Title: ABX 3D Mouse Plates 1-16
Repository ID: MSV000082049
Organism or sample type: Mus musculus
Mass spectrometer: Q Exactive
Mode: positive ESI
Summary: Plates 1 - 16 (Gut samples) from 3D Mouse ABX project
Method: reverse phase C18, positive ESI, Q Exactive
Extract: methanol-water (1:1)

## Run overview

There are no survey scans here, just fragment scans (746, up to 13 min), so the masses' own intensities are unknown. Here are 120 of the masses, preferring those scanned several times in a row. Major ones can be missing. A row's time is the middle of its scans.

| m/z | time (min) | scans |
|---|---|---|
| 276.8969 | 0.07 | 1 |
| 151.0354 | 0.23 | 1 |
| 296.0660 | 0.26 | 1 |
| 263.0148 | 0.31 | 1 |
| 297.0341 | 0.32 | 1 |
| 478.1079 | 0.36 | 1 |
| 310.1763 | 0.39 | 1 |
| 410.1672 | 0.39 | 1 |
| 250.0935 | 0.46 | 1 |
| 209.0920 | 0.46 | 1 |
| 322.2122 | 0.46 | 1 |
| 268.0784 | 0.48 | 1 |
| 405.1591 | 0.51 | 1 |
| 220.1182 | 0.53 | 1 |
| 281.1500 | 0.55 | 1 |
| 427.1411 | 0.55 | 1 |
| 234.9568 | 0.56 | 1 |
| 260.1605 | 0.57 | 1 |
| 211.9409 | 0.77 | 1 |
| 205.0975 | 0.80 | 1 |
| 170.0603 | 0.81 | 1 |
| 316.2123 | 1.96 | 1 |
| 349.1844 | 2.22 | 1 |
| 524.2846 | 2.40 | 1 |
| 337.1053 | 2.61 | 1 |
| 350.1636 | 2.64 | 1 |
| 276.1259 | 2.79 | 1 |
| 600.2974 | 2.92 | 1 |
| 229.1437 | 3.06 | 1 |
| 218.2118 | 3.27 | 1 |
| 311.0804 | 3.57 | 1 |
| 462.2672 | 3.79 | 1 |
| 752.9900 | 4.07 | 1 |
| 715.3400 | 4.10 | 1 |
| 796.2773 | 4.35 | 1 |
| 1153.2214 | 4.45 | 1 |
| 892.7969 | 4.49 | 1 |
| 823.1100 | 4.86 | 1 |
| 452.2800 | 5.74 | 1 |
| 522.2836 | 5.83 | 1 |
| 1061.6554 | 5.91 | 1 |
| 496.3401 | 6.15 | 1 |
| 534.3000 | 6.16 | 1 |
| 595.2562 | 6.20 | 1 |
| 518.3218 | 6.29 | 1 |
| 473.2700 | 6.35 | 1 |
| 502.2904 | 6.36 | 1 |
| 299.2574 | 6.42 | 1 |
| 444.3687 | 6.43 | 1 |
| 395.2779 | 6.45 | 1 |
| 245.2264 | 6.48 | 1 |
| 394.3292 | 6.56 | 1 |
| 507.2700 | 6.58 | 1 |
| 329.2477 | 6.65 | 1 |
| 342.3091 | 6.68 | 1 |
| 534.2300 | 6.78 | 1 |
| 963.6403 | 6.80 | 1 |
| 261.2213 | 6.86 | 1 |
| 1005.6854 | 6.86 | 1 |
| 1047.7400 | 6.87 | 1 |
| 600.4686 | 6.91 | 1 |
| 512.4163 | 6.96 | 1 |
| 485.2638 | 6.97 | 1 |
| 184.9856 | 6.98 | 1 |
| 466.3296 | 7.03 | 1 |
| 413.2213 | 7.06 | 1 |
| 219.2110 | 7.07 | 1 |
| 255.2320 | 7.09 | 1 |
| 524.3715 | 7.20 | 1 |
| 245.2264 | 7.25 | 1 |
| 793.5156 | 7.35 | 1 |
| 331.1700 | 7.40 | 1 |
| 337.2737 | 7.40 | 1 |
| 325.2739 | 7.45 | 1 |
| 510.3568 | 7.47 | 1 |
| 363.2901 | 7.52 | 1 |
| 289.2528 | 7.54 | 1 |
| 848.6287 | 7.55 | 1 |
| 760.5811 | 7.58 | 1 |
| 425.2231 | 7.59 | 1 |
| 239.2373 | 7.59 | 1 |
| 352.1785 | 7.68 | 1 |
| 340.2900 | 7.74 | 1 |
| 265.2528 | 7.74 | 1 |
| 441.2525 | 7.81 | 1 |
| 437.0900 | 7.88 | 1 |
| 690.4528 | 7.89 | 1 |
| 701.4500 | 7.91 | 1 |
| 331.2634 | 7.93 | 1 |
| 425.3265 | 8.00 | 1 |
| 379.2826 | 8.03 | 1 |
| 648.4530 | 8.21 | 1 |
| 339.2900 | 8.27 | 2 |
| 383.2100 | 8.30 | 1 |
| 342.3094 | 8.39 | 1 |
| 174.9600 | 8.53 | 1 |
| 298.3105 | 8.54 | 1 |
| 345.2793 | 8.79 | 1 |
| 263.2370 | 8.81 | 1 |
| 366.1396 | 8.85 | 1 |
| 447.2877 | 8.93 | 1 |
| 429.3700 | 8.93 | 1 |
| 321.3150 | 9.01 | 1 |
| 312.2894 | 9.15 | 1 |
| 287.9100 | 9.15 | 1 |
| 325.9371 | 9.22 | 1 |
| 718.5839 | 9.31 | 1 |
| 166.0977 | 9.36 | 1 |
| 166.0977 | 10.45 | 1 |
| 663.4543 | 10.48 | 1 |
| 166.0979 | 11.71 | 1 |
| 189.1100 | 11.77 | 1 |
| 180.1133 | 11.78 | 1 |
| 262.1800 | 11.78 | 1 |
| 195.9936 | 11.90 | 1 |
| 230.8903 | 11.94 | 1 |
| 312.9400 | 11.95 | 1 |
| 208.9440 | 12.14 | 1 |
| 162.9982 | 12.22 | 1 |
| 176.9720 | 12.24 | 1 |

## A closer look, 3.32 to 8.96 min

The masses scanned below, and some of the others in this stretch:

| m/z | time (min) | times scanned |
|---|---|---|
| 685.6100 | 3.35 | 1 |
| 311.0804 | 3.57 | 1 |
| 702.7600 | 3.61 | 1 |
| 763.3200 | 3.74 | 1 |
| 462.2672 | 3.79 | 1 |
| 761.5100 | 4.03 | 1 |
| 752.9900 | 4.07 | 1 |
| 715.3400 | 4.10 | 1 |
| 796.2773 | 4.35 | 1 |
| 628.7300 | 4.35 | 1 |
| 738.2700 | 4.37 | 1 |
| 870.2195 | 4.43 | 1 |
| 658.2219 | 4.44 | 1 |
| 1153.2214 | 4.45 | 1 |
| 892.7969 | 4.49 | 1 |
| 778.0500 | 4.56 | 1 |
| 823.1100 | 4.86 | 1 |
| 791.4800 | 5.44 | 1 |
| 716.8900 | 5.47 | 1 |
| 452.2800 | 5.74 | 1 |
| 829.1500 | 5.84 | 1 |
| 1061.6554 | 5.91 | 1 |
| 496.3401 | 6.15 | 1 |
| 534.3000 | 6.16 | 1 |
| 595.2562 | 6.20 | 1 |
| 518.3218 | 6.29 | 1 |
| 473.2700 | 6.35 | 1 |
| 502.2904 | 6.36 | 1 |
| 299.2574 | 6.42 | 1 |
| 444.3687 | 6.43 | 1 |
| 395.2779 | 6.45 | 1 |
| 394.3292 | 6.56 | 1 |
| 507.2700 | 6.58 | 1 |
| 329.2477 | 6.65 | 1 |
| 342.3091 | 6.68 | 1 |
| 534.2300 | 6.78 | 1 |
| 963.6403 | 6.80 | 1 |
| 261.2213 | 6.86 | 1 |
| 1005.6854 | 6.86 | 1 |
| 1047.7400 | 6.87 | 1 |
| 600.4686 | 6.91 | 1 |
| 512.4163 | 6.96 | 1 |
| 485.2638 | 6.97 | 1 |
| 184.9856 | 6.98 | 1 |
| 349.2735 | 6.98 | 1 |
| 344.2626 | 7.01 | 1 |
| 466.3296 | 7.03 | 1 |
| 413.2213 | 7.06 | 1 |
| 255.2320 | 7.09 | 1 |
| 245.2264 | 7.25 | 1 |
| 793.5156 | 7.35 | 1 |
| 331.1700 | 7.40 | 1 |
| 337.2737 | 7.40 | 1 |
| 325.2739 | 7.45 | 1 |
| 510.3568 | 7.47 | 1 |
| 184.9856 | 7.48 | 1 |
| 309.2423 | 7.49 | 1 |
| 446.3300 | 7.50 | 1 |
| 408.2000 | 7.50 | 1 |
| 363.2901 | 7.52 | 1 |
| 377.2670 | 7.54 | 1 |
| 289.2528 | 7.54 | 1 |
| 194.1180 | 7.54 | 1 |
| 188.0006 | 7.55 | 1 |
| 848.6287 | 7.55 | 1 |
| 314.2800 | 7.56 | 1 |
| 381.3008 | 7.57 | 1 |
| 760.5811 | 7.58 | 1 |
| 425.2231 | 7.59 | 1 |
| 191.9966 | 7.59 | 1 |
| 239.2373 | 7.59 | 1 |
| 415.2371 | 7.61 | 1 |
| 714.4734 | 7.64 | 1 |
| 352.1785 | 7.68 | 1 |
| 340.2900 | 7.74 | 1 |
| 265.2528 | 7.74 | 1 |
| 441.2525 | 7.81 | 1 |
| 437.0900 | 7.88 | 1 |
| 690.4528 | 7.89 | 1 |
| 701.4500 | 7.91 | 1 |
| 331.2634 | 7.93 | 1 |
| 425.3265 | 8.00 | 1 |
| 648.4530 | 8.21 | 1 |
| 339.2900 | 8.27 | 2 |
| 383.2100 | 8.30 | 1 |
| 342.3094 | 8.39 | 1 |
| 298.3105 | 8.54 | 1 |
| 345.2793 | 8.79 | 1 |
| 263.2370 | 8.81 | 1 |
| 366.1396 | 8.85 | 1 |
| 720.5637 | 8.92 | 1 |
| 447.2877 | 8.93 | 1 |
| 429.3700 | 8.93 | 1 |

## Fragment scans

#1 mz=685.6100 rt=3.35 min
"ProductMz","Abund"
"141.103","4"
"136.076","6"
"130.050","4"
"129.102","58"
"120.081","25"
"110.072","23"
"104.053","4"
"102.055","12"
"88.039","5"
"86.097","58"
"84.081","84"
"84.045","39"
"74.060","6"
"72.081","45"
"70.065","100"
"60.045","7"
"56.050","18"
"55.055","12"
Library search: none. Tentative formulas, best first: C40H81N2O6+, score 0.49. By mass alone: 136.076 C8H10NO+, 129.102 C6H13N2O+, 120.081 C8H10N+, 110.072 C5H8N3+, 102.055 C4H8NO2+, 86.097 C5H12N+, 84.081 C5H10N+, 84.045 C4H6NO+, 74.060 C3H8NO+, 72.081 C4H10N+, 70.065 C4H8N+, 60.045 C2H6NO+, 56.050 C3H6N+, 55.055 C4H7+. Possible markers: 120.081 (phenylalanine immonium), 110.072 (histidine immonium), 86.097 (leucine or isoleucine immonium).

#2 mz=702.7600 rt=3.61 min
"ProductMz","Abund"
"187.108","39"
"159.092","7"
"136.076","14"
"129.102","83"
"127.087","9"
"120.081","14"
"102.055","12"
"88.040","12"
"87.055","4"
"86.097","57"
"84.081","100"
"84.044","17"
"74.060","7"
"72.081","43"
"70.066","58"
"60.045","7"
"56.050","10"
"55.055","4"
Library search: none. Formula: undetermined. By mass alone: 159.092 C10H11N2+, 136.076 C8H10NO+, 129.102 C6H13N2O+, 127.087 C6H11N2O+, 120.081 C8H10N+, 102.055 C4H8NO2+, 88.040 C3H6NO2+, 86.097 C5H12N+, 84.081 C5H10N+, 84.044 C4H6NO+, 74.060 C3H8NO+, 72.081 C4H10N+, 70.066 C4H8N+, 60.045 C2H6NO+, 56.050 C3H6N+. Possible markers: 86.097 (leucine or isoleucine immonium), 84.081 (lysine or pipecolate immonium), 84.044 (glutamate or glutamine fragment).

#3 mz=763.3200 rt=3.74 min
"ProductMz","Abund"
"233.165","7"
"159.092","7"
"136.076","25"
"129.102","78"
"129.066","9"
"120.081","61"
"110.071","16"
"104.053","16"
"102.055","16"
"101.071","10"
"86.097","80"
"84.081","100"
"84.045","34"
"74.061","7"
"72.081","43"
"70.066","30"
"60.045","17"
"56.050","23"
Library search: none. Formula: undetermined. By mass alone: 159.092 C10H11N2+, 136.076 C8H10NO+, 129.102 C6H13N2O+, 129.066 C5H9N2O2+, 120.081 C8H10N+, 110.071 C5H8N3+, 102.055 C4H8NO2+, 101.071 C4H9N2O+, 86.097 C5H12N+, 84.081 C5H10N+, 84.045 C4H6NO+, 74.061 C3H8NO+, 72.081 C4H10N+, 70.066 C4H8N+, 60.045 C2H6NO+, 56.050 C3H6N+. Possible markers: 136.076 (tyrosine immonium), 120.081 (phenylalanine immonium), 110.071 (histidine immonium).

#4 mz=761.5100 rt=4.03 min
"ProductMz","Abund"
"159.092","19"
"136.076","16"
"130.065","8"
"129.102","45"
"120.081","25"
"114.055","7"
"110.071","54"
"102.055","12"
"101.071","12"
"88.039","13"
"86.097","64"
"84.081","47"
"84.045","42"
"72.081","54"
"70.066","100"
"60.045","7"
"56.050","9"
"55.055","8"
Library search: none. Formula: undetermined. By mass alone: 159.092 C10H11N2+, 136.076 C8H10NO+, 130.065 C9H8N+, 129.102 C6H13N2O+, 120.081 C8H10N+, 114.055 C5H8NO2+, 110.071 C5H8N3+, 102.055 C4H8NO2+, 101.071 C4H9N2O+, 88.039 C3H6NO2+, 86.097 C5H12N+, 84.081 C5H10N+, 84.045 C4H6NO+, 72.081 C4H10N+, 70.066 C4H8N+, 60.045 C2H6NO+, 56.050 C3H6N+, 55.055 C4H7+. Possible markers: 159.092 (tryptophan immonium), 136.076 (tyrosine immonium), 120.081 (phenylalanine immonium).

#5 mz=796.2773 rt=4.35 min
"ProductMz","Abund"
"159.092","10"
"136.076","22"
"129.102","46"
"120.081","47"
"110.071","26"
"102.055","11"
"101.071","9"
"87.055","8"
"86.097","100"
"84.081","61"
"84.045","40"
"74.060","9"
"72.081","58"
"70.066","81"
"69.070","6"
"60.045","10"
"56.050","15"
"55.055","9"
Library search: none. Formula: undetermined. By mass alone: 159.092 C10H11N2+, 136.076 C8H10NO+, 129.102 C6H13N2O+, 120.081 C8H10N+, 110.071 C5H8N3+, 102.055 C4H8NO2+, 101.071 C4H9N2O+, 87.055 C3H7N2O+, 86.097 C5H12N+, 84.081 C5H10N+, 84.045 C4H6NO+, 74.060 C3H8NO+, 72.081 C4H10N+, 70.066 C4H8N+, 69.070 C5H9+, 60.045 C2H6NO+, 56.050 C3H6N+, 55.055 C4H7+. Possible markers: 136.076 (tyrosine immonium), 120.081 (phenylalanine immonium), 110.071 (histidine immonium).

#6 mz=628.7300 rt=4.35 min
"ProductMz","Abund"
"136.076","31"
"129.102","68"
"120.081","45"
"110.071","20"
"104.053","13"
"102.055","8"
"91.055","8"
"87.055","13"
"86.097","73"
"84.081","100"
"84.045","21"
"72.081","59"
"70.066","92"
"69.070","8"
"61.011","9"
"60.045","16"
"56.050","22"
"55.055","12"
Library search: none. Formula: undetermined. By mass alone: 136.076 C8H10NO+, 129.102 C6H13N2O+, 120.081 C8H10N+, 110.071 C5H8N3+, 102.055 C4H8NO2+, 91.055 C7H7+, 87.055 C3H7N2O+, 86.097 C5H12N+, 84.081 C5H10N+, 84.045 C4H6NO+, 72.081 C4H10N+, 70.066 C4H8N+, 69.070 C5H9+, 60.045 C2H6NO+, 56.050 C3H6N+, 55.055 C4H7+. Possible markers: 136.076 (tyrosine immonium), 120.081 (phenylalanine immonium), 110.071 (histidine immonium).

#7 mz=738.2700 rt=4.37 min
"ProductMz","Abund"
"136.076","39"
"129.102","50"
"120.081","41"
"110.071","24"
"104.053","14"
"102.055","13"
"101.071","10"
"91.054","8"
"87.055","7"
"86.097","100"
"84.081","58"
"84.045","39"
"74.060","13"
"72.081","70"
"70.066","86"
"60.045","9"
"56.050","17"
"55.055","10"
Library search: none. Tentative formulas, best first: C37H44N3O11S+, score 0.12. By mass alone: 136.076 C8H10NO+, 129.102 C6H13N2O+, 120.081 C8H10N+, 110.071 C5H8N3+, 102.055 C4H8NO2+, 101.071 C4H9N2O+, 91.054 C7H7+, 87.055 C3H7N2O+, 86.097 C5H12N+, 84.081 C5H10N+, 84.045 C4H6NO+, 74.060 C3H8NO+, 72.081 C4H10N+, 70.066 C4H8N+, 60.045 C2H6NO+, 56.050 C3H6N+, 55.055 C4H7+. Possible markers: 136.076 (tyrosine immonium), 120.081 (phenylalanine immonium), 110.071 (histidine immonium).

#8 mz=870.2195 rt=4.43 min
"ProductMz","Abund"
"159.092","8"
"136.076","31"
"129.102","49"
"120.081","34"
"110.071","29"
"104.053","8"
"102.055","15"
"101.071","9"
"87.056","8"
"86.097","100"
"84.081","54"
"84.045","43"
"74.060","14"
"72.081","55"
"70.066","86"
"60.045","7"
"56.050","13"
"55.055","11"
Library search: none. Formula: undetermined. By mass alone: 159.092 C10H11N2+, 136.076 C8H10NO+, 129.102 C6H13N2O+, 120.081 C8H10N+, 110.071 C5H8N3+, 102.055 C4H8NO2+, 101.071 C4H9N2O+, 87.056 C3H7N2O+, 86.097 C5H12N+, 84.081 C5H10N+, 84.045 C4H6NO+, 74.060 C3H8NO+, 72.081 C4H10N+, 70.066 C4H8N+, 60.045 C2H6NO+, 56.050 C3H6N+, 55.055 C4H7+. Possible markers: 136.076 (tyrosine immonium), 120.081 (phenylalanine immonium), 110.071 (histidine immonium).

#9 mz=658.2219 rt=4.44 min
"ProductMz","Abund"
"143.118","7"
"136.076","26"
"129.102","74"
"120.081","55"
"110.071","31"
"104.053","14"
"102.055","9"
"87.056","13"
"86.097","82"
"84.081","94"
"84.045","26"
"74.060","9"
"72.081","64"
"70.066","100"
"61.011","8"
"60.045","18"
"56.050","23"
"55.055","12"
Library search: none. Tentative formulas, best first: C29H37N3NaO13+, score 0.16. By mass alone: 143.118 C7H15N2O+, 136.076 C8H10NO+, 129.102 C6H13N2O+, 120.081 C8H10N+, 110.071 C5H8N3+, 102.055 C4H8NO2+, 87.056 C3H7N2O+, 86.097 C5H12N+, 84.081 C5H10N+, 84.045 C4H6NO+, 74.060 C3H8NO+, 72.081 C4H10N+, 70.066 C4H8N+, 60.045 C2H6NO+, 56.050 C3H6N+, 55.055 C4H7+. Possible markers: 136.076 (tyrosine immonium), 120.081 (phenylalanine immonium), 110.071 (histidine immonium).

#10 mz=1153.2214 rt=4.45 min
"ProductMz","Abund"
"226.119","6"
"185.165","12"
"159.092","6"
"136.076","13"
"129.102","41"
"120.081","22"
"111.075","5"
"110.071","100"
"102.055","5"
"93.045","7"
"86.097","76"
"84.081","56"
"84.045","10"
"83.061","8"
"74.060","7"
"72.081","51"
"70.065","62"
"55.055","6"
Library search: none. Formula: undetermined. By mass alone: 159.092 C10H11N2+, 136.076 C8H10NO+, 129.102 C6H13N2O+, 120.081 C8H10N+, 110.071 C5H8N3+, 102.055 C4H8NO2+, 93.045 C5H5N2+, 86.097 C5H12N+, 84.081 C5H10N+, 84.045 C4H6NO+, 83.061 C4H7N2+, 74.060 C3H8NO+, 72.081 C4H10N+, 70.065 C4H8N+, 55.055 C4H7+. Possible markers: 120.081 (phenylalanine immonium), 110.071 (histidine immonium), 86.097 (leucine or isoleucine immonium).

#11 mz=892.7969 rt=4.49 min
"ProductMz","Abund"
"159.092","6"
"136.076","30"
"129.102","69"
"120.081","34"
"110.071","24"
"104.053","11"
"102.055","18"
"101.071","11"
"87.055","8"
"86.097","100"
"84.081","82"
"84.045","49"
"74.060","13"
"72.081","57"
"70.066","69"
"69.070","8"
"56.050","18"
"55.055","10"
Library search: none. Formula: undetermined. By mass alone: 159.092 C10H11N2+, 136.076 C8H10NO+, 129.102 C6H13N2O+, 120.081 C8H10N+, 110.071 C5H8N3+, 102.055 C4H8NO2+, 101.071 C4H9N2O+, 87.055 C3H7N2O+, 86.097 C5H12N+, 84.081 C5H10N+, 84.045 C4H6NO+, 74.060 C3H8NO+, 72.081 C4H10N+, 70.066 C4H8N+, 69.070 C5H9+, 56.050 C3H6N+, 55.055 C4H7+. Possible markers: 136.076 (tyrosine immonium), 120.081 (phenylalanine immonium), 110.071 (histidine immonium).

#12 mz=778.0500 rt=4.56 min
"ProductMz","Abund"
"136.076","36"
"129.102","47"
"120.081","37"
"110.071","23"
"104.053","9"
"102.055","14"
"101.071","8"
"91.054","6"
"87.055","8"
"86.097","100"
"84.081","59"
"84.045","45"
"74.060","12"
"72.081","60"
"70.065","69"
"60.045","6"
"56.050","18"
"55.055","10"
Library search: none. Formula: undetermined. By mass alone: 136.076 C8H10NO+, 129.102 C6H13N2O+, 120.081 C8H10N+, 110.071 C5H8N3+, 102.055 C4H8NO2+, 101.071 C4H9N2O+, 91.054 C7H7+, 87.055 C3H7N2O+, 86.097 C5H12N+, 84.081 C5H10N+, 84.045 C4H6NO+, 74.060 C3H8NO+, 72.081 C4H10N+, 70.065 C4H8N+, 60.045 C2H6NO+, 56.050 C3H6N+, 55.055 C4H7+. Possible markers: 136.076 (tyrosine immonium), 120.081 (phenylalanine immonium), 110.071 (histidine immonium).

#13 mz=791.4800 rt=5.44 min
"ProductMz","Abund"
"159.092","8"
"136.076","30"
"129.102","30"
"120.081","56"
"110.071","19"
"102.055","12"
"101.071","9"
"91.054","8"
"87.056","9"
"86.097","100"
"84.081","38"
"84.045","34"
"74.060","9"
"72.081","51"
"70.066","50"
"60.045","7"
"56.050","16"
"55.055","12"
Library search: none. Formula: undetermined. By mass alone: 159.092 C10H11N2+, 136.076 C8H10NO+, 129.102 C6H13N2O+, 120.081 C8H10N+, 110.071 C5H8N3+, 102.055 C4H8NO2+, 101.071 C4H9N2O+, 91.054 C7H7+, 87.056 C3H7N2O+, 86.097 C5H12N+, 84.081 C5H10N+, 84.045 C4H6NO+, 74.060 C3H8NO+, 72.081 C4H10N+, 70.066 C4H8N+, 60.045 C2H6NO+, 56.050 C3H6N+, 55.055 C4H7+. Possible markers: 136.076 (tyrosine immonium), 120.081 (phenylalanine immonium), 110.071 (histidine immonium).

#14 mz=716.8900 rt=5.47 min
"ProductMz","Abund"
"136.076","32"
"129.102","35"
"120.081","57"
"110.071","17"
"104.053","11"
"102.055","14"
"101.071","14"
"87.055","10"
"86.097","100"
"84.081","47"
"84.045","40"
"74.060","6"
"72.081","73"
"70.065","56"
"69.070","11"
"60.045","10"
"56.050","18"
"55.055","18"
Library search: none. Formula: undetermined. By mass alone: 136.076 C8H10NO+, 129.102 C6H13N2O+, 120.081 C8H10N+, 110.071 C5H8N3+, 102.055 C4H8NO2+, 101.071 C4H9N2O+, 87.055 C3H7N2O+, 86.097 C5H12N+, 84.081 C5H10N+, 84.045 C4H6NO+, 74.060 C3H8NO+, 72.081 C4H10N+, 70.065 C4H8N+, 69.070 C5H9+, 60.045 C2H6NO+, 56.050 C3H6N+, 55.055 C4H7+. Possible markers: 136.076 (tyrosine immonium), 120.081 (phenylalanine immonium), 110.071 (histidine immonium).

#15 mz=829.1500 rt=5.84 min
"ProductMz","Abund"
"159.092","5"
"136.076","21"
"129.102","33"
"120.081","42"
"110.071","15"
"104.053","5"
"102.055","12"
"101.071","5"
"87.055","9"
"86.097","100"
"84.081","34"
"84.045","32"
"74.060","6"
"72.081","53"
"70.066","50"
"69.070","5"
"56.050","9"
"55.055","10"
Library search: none. Formula: undetermined. By mass alone: 136.076 C8H10NO+, 129.102 C6H13N2O+, 120.081 C8H10N+, 110.071 C5H8N3+, 102.055 C4H8NO2+, 101.071 C4H9N2O+, 87.055 C3H7N2O+, 86.097 C5H12N+, 84.081 C5H10N+, 84.045 C4H6NO+, 74.060 C3H8NO+, 72.081 C4H10N+, 70.066 C4H8N+, 56.050 C3H6N+, 55.055 C4H7+. Possible markers: 136.076 (tyrosine immonium), 120.081 (phenylalanine immonium), 86.097 (leucine or isoleucine immonium).

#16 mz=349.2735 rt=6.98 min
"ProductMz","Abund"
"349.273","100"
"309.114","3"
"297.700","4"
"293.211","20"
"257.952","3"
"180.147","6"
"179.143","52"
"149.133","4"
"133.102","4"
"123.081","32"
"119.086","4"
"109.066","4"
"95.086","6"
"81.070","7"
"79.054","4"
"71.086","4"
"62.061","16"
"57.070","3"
The ion is C22H37O3+. Estimated probability 0.97.
Peak assignments: 57.070 = C4H9+; 71.086 = C5H11+; 79.054 = C6H7+; 81.070 = C6H9+; 95.086 = C7H11+; 109.066 = C7H9O+; 119.086 = C9H11+; 123.081 = C8H11O+; 133.102 = C10H13+; 149.133 = C11H17+; 179.143 = C12H19O+; 293.211 = C18H29O3+ (C4H8 lost); 349.273 = precursor
Candidates for C22H36O3 [M+H]+, with the chance of each: 12,15-Epoxy-13,14-dimethyleicosa-10,12,14-trienoic acid, CCCCCc1oc(C=CCCCCCCCCC(=O)O)c(C)c1C 42%; not listed 58%

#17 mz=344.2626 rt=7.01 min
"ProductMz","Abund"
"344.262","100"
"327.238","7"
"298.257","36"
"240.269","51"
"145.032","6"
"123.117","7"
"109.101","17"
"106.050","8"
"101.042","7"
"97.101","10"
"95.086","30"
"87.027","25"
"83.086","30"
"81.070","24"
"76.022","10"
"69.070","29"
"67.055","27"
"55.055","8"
C19H38NO2S+; most likely C19H37NO2S as [M+H]+. No structure assigned. Estimated probability 0.95.
Peak assignments: 55.055 = C4H7+; 67.055 = C5H7+; 69.070 = C5H9+; 76.022 = C2H6NS+; 81.070 = C6H9+; 83.086 = C6H11+; 87.027 = C4H7S+; 95.086 = C7H11+; 97.101 = C7H13+; 101.042 = C5H9S+; 109.101 = C8H13+; 123.117 = C9H15+; 145.032 = C6H9O2S+; 240.269 = C16H34N+; 298.257 = C18H36NS+ (CH2O2 lost); 344.262 = precursor
Candidates for C19H37NO2S [M+H]+, with the chance of each: CCCCCCCCCCCCCCCC1NC(C(=O)O)CS1 (in silico) 21%; not listed 79%

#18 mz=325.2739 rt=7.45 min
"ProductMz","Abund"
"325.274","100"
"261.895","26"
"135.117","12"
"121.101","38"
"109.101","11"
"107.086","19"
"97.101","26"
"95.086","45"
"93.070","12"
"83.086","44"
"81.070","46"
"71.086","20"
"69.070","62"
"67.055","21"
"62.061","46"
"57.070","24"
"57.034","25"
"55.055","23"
C20H37O3+; most likely C20H38O4 as [M+H-H2O]+. No structure assigned. Estimated probability 0.88. Likely class: Glycerolipids.
Peak assignments: 55.055 = C4H7+; 57.034 = C3H5O+; 57.070 = C4H9+; 67.055 = C5H7+; 69.070 = C5H9+; 71.086 = C5H11+; 81.070 = C6H9+; 83.086 = C6H11+; 93.070 = C7H9+; 95.086 = C7H11+; 97.101 = C7H13+; 107.086 = C8H11+; 109.101 = C8H13+; 121.101 = C9H13+; 135.117 = C10H15+; 325.274 = precursor

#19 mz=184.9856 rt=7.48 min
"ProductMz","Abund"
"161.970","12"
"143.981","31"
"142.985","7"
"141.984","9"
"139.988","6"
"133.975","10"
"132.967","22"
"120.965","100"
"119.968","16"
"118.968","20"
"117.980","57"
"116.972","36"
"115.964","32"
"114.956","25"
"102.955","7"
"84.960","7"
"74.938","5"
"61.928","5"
Reads as inorganic or metal-containing ion. Estimated probability 0.80.

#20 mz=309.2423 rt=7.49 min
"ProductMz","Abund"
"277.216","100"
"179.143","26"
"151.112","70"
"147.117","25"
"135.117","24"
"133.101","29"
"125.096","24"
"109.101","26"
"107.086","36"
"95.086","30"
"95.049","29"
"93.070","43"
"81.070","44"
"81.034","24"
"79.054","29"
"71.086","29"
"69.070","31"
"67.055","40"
Probably FA 18:3;O methyl ester, C19H32O3, as [M+H]+. Estimated probability 0.75.
Peak assignments: 67.055 = C5H7+; 69.070 = C5H9+; 71.086 = C5H11+; 79.054 = C6H7+; 81.034 = C5H5O+; 81.070 = C6H9+; 93.070 = C7H9+; 95.049 = C6H7O+; 95.086 = C7H11+; 107.086 = C8H11+; 109.101 = C8H13+; 125.096 = C8H13O+; 133.101 = C10H13+; 135.117 = C10H15+; 147.117 = C11H15+; 151.112 = C10H15O+; 179.143 = C12H19O+; 277.216 = C18H29O2+ (CH4O lost)

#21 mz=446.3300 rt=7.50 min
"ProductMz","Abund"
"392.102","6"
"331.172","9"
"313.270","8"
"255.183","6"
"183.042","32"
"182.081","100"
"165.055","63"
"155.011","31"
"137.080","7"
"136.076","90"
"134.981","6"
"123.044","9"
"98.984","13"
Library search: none. Tentative formulas, best first: C24H48NO4S+, score 0.39. By mass alone: 136.076 C8H10NO+, 123.044 C7H7O2+. Possible markers: 136.076 (tyrosine immonium).

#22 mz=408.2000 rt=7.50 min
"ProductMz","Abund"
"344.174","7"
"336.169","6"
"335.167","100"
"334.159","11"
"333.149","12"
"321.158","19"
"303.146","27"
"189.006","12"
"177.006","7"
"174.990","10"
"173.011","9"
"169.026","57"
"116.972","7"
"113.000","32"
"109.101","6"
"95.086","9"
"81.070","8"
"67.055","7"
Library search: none. Formula: undetermined. By mass alone: 109.101 C8H13+, 95.086 C7H11+, 81.070 C6H9+, 67.055 C5H7+.

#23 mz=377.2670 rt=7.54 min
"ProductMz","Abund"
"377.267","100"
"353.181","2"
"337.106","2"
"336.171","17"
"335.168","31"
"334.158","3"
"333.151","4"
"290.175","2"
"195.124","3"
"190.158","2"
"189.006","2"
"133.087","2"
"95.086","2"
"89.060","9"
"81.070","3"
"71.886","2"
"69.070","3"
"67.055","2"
The ion is C21H38NaO4+. Another ion of the same compound would help confirm this.

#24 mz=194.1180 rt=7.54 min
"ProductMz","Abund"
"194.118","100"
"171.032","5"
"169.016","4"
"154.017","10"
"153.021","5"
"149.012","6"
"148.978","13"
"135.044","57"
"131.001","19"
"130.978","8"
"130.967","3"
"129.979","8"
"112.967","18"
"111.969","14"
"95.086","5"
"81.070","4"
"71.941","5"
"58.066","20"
C11H16NO2+; most likely C11H15NO2 as [M+H]+. No structure assigned.

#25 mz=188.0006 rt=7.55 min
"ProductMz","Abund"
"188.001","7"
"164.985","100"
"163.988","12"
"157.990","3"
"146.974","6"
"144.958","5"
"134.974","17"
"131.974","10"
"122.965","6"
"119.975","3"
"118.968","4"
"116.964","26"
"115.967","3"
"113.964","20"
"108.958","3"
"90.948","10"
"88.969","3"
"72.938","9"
Reads as inorganic or metal-containing ion. Estimated probability 0.80.

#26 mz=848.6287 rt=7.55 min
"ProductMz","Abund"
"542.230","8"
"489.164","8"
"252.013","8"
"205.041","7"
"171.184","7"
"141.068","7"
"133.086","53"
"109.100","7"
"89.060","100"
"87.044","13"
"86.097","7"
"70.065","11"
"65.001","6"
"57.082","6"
C42H90NO15+; most likely C42H86O15 as [M+NH4]+. No structure assigned. A better scan would help confirm this. Estimated probability 0.73.
Peak assignments: 87.044 = C4H7O2+; 89.060 = C4H9O2+; 133.086 = C6H13O3+
Candidates for C42H86O15 [M+NH4]+, with the chance of each: CCCCCCCCCCCCCCOCCOCCOCCOCCOCCOCCOCCOCCOCCOCCOCCOCCOCCOCCO 34%; not listed 66%

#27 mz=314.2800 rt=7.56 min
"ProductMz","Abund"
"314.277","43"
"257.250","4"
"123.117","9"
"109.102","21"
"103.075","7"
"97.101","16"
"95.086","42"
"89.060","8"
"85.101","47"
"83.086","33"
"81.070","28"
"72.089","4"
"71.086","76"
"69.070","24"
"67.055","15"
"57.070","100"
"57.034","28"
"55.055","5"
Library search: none. Tentative formulas, best first: C17H36N3O2+, score 0.44. By mass alone: 123.117 C9H15+, 109.102 C8H13+, 103.075 C5H11O2+, 97.101 C7H13+, 95.086 C7H11+, 89.060 C4H9O2+, 85.101 C6H13+, 83.086 C6H11+, 81.070 C6H9+, 71.086 C5H11+, 69.070 C5H9+, 67.055 C5H7+, 57.070 C4H9+, 57.034 C3H5O+.

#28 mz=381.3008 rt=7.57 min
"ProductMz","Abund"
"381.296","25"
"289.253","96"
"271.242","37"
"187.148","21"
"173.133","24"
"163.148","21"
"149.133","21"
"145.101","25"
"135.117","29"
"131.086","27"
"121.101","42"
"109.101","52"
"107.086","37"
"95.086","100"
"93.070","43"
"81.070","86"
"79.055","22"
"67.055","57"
C23H41O4+; most likely C23H40O4 as [M+H]+. No structure assigned. Estimated probability 0.97. Likely class: Glycerolipids.
Peak assignments: 67.055 = C5H7+; 79.055 = C6H7+; 81.070 = C6H9+; 93.070 = C7H9+; 95.086 = C7H11+; 107.086 = C8H11+; 109.101 = C8H13+; 121.101 = C9H13+; 131.086 = C10H11+; 135.117 = C10H15+; 145.101 = C11H13+; 149.133 = C11H17+; 163.148 = C12H19+; 173.133 = C13H17+; 187.148 = C14H19+; 271.242 = C20H31+; 289.253 = C20H33O+ (C3H8O3 lost); 381.296 = precursor

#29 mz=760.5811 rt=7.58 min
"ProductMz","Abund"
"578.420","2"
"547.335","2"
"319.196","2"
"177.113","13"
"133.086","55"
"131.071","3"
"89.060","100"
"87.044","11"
Tentatively CCCCCCCCCCCCCCOCCOCCOCCOCCOCCOCCOCCOCCOCCOCCOCCOCCO or a related isomer (C38H78O13, [M+NH4]+). Estimated probability 0.65.
Peak assignments: 87.044 = C4H7O2+; 89.060 = C4H9O2+; 133.086 = C6H13O3+; 177.113 = C8H17O4+

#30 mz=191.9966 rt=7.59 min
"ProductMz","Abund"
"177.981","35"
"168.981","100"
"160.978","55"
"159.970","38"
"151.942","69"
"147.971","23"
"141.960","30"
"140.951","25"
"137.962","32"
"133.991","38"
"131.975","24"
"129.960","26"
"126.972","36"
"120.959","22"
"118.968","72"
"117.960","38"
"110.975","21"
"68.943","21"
Reads as inorganic or metal-containing ion. Estimated probability 0.80.

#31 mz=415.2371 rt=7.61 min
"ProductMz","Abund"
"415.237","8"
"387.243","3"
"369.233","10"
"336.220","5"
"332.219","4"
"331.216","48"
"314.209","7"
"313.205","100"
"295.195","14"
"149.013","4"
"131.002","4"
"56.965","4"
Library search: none. Tentative formulas, best first: C18H41O6P2+, score 0.34; C19H35N4O4S+, score 0.11.

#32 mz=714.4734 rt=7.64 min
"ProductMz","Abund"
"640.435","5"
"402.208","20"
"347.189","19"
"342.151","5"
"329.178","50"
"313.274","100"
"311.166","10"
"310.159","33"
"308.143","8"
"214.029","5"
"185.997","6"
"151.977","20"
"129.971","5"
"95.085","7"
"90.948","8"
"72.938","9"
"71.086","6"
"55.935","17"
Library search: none. Formula: undetermined. By mass alone: 95.085 C7H11+, 71.086 C5H11+.

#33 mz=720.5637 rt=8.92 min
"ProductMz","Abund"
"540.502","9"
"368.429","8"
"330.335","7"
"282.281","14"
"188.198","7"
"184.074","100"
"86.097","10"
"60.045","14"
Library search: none. Formula: undetermined. By mass alone: 86.097 C5H12N+, 60.045 C2H6NO+.

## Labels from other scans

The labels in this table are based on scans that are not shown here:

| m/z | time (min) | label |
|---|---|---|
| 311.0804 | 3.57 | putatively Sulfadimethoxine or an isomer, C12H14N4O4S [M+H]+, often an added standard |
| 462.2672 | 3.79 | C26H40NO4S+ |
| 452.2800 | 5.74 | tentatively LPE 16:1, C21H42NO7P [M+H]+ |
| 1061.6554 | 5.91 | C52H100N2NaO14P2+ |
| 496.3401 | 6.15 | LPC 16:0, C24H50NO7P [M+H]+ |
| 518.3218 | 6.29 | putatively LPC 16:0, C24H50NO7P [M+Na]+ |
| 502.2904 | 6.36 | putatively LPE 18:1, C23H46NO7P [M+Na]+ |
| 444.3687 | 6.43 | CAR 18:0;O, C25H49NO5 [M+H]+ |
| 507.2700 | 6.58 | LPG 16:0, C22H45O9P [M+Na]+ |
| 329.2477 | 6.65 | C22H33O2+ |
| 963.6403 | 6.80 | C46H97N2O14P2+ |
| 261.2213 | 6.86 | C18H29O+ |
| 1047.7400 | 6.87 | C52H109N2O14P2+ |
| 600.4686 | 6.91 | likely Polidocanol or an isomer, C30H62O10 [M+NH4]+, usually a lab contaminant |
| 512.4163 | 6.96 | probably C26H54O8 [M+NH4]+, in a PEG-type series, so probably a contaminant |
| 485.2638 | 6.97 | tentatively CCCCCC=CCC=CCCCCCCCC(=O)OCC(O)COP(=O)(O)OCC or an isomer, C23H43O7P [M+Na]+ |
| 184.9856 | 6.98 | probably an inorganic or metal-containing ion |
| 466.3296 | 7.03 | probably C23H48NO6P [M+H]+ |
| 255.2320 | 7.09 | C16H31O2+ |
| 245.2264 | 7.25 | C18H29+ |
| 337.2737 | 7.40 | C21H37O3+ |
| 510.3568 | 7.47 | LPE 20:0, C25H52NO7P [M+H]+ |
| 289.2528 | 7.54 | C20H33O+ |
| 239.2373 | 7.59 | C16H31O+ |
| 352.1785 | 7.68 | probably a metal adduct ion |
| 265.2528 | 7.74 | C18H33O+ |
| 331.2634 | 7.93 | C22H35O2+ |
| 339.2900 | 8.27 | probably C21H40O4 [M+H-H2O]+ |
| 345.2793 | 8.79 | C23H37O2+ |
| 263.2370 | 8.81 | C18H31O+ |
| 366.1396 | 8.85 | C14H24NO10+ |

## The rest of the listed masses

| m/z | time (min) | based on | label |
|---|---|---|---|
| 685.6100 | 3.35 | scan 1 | unknown |
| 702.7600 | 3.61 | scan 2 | unknown |
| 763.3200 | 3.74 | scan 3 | unknown |
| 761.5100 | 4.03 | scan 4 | unknown |
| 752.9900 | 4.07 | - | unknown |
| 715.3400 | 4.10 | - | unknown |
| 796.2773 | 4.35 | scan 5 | unknown |
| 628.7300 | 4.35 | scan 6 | unknown |
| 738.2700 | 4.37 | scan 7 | unknown |
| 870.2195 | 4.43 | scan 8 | unknown |
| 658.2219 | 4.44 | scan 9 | unknown |
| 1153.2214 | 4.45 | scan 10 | unknown |
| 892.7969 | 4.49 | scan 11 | unknown |
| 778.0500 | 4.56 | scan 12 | unknown |
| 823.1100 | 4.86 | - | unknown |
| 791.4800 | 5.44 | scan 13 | unknown |
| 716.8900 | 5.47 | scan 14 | unknown |
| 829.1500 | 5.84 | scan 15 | unknown |
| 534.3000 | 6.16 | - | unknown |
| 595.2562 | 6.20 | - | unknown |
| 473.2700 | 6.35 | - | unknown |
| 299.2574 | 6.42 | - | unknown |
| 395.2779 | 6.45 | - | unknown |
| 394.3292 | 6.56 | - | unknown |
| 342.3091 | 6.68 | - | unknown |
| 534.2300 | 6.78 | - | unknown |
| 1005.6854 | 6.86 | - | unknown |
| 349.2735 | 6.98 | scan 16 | C22H37O3+ |
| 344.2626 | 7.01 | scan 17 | probably C19H37NO2S [M+H]+ |
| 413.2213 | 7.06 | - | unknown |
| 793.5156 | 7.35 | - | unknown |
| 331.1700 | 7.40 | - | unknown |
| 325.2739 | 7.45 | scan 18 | probably C20H38O4 [M+H-H2O]+ |
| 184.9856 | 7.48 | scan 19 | probably an inorganic or metal-containing ion |
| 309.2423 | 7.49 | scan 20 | likely FA 18:3;O methyl ester, C19H32O3 [M+H]+ |
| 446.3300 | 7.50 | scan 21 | unknown |
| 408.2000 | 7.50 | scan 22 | unknown |
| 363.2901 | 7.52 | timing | probably [M+H-H2O]+ of the molecule that gives 381.3008 (C23H40O4) |
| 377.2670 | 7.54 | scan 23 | probably C21H38NaO4+ |
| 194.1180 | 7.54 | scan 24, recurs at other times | probably C11H15NO2 [M+H]+ (perhaps background, or a peak's tail) |
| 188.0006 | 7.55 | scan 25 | probably an inorganic or metal-containing ion |
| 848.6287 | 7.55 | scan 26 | probably C42H86O15 [M+NH4]+ |
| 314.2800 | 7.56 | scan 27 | unknown |
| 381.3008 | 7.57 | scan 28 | probably C23H40O4 [M+H]+ |
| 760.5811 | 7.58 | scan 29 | tentatively CCCCCCCCCCCCCCOCCOCCOCCOCCOCCOCCOCCOCCOCCOCCOCCOCCO or an isomer, C38H78O13 [M+NH4]+, usually a lab contaminant |
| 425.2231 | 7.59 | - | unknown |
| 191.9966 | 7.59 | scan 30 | probably an inorganic or metal-containing ion |
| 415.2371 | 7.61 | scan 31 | unknown |
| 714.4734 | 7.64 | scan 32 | unknown |
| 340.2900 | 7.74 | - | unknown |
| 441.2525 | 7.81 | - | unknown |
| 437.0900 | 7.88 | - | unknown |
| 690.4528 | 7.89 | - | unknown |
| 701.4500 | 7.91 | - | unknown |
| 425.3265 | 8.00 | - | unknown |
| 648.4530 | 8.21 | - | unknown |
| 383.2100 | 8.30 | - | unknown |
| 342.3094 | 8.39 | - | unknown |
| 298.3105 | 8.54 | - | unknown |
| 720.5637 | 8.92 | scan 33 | unknown |
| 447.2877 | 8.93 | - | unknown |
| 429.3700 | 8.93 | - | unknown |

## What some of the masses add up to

- At 7.57 min, 2 masses probably come from one molecule, C23H40O4: 381.3008 [M+H]+ and 363.2901 [M+H-H2O]+.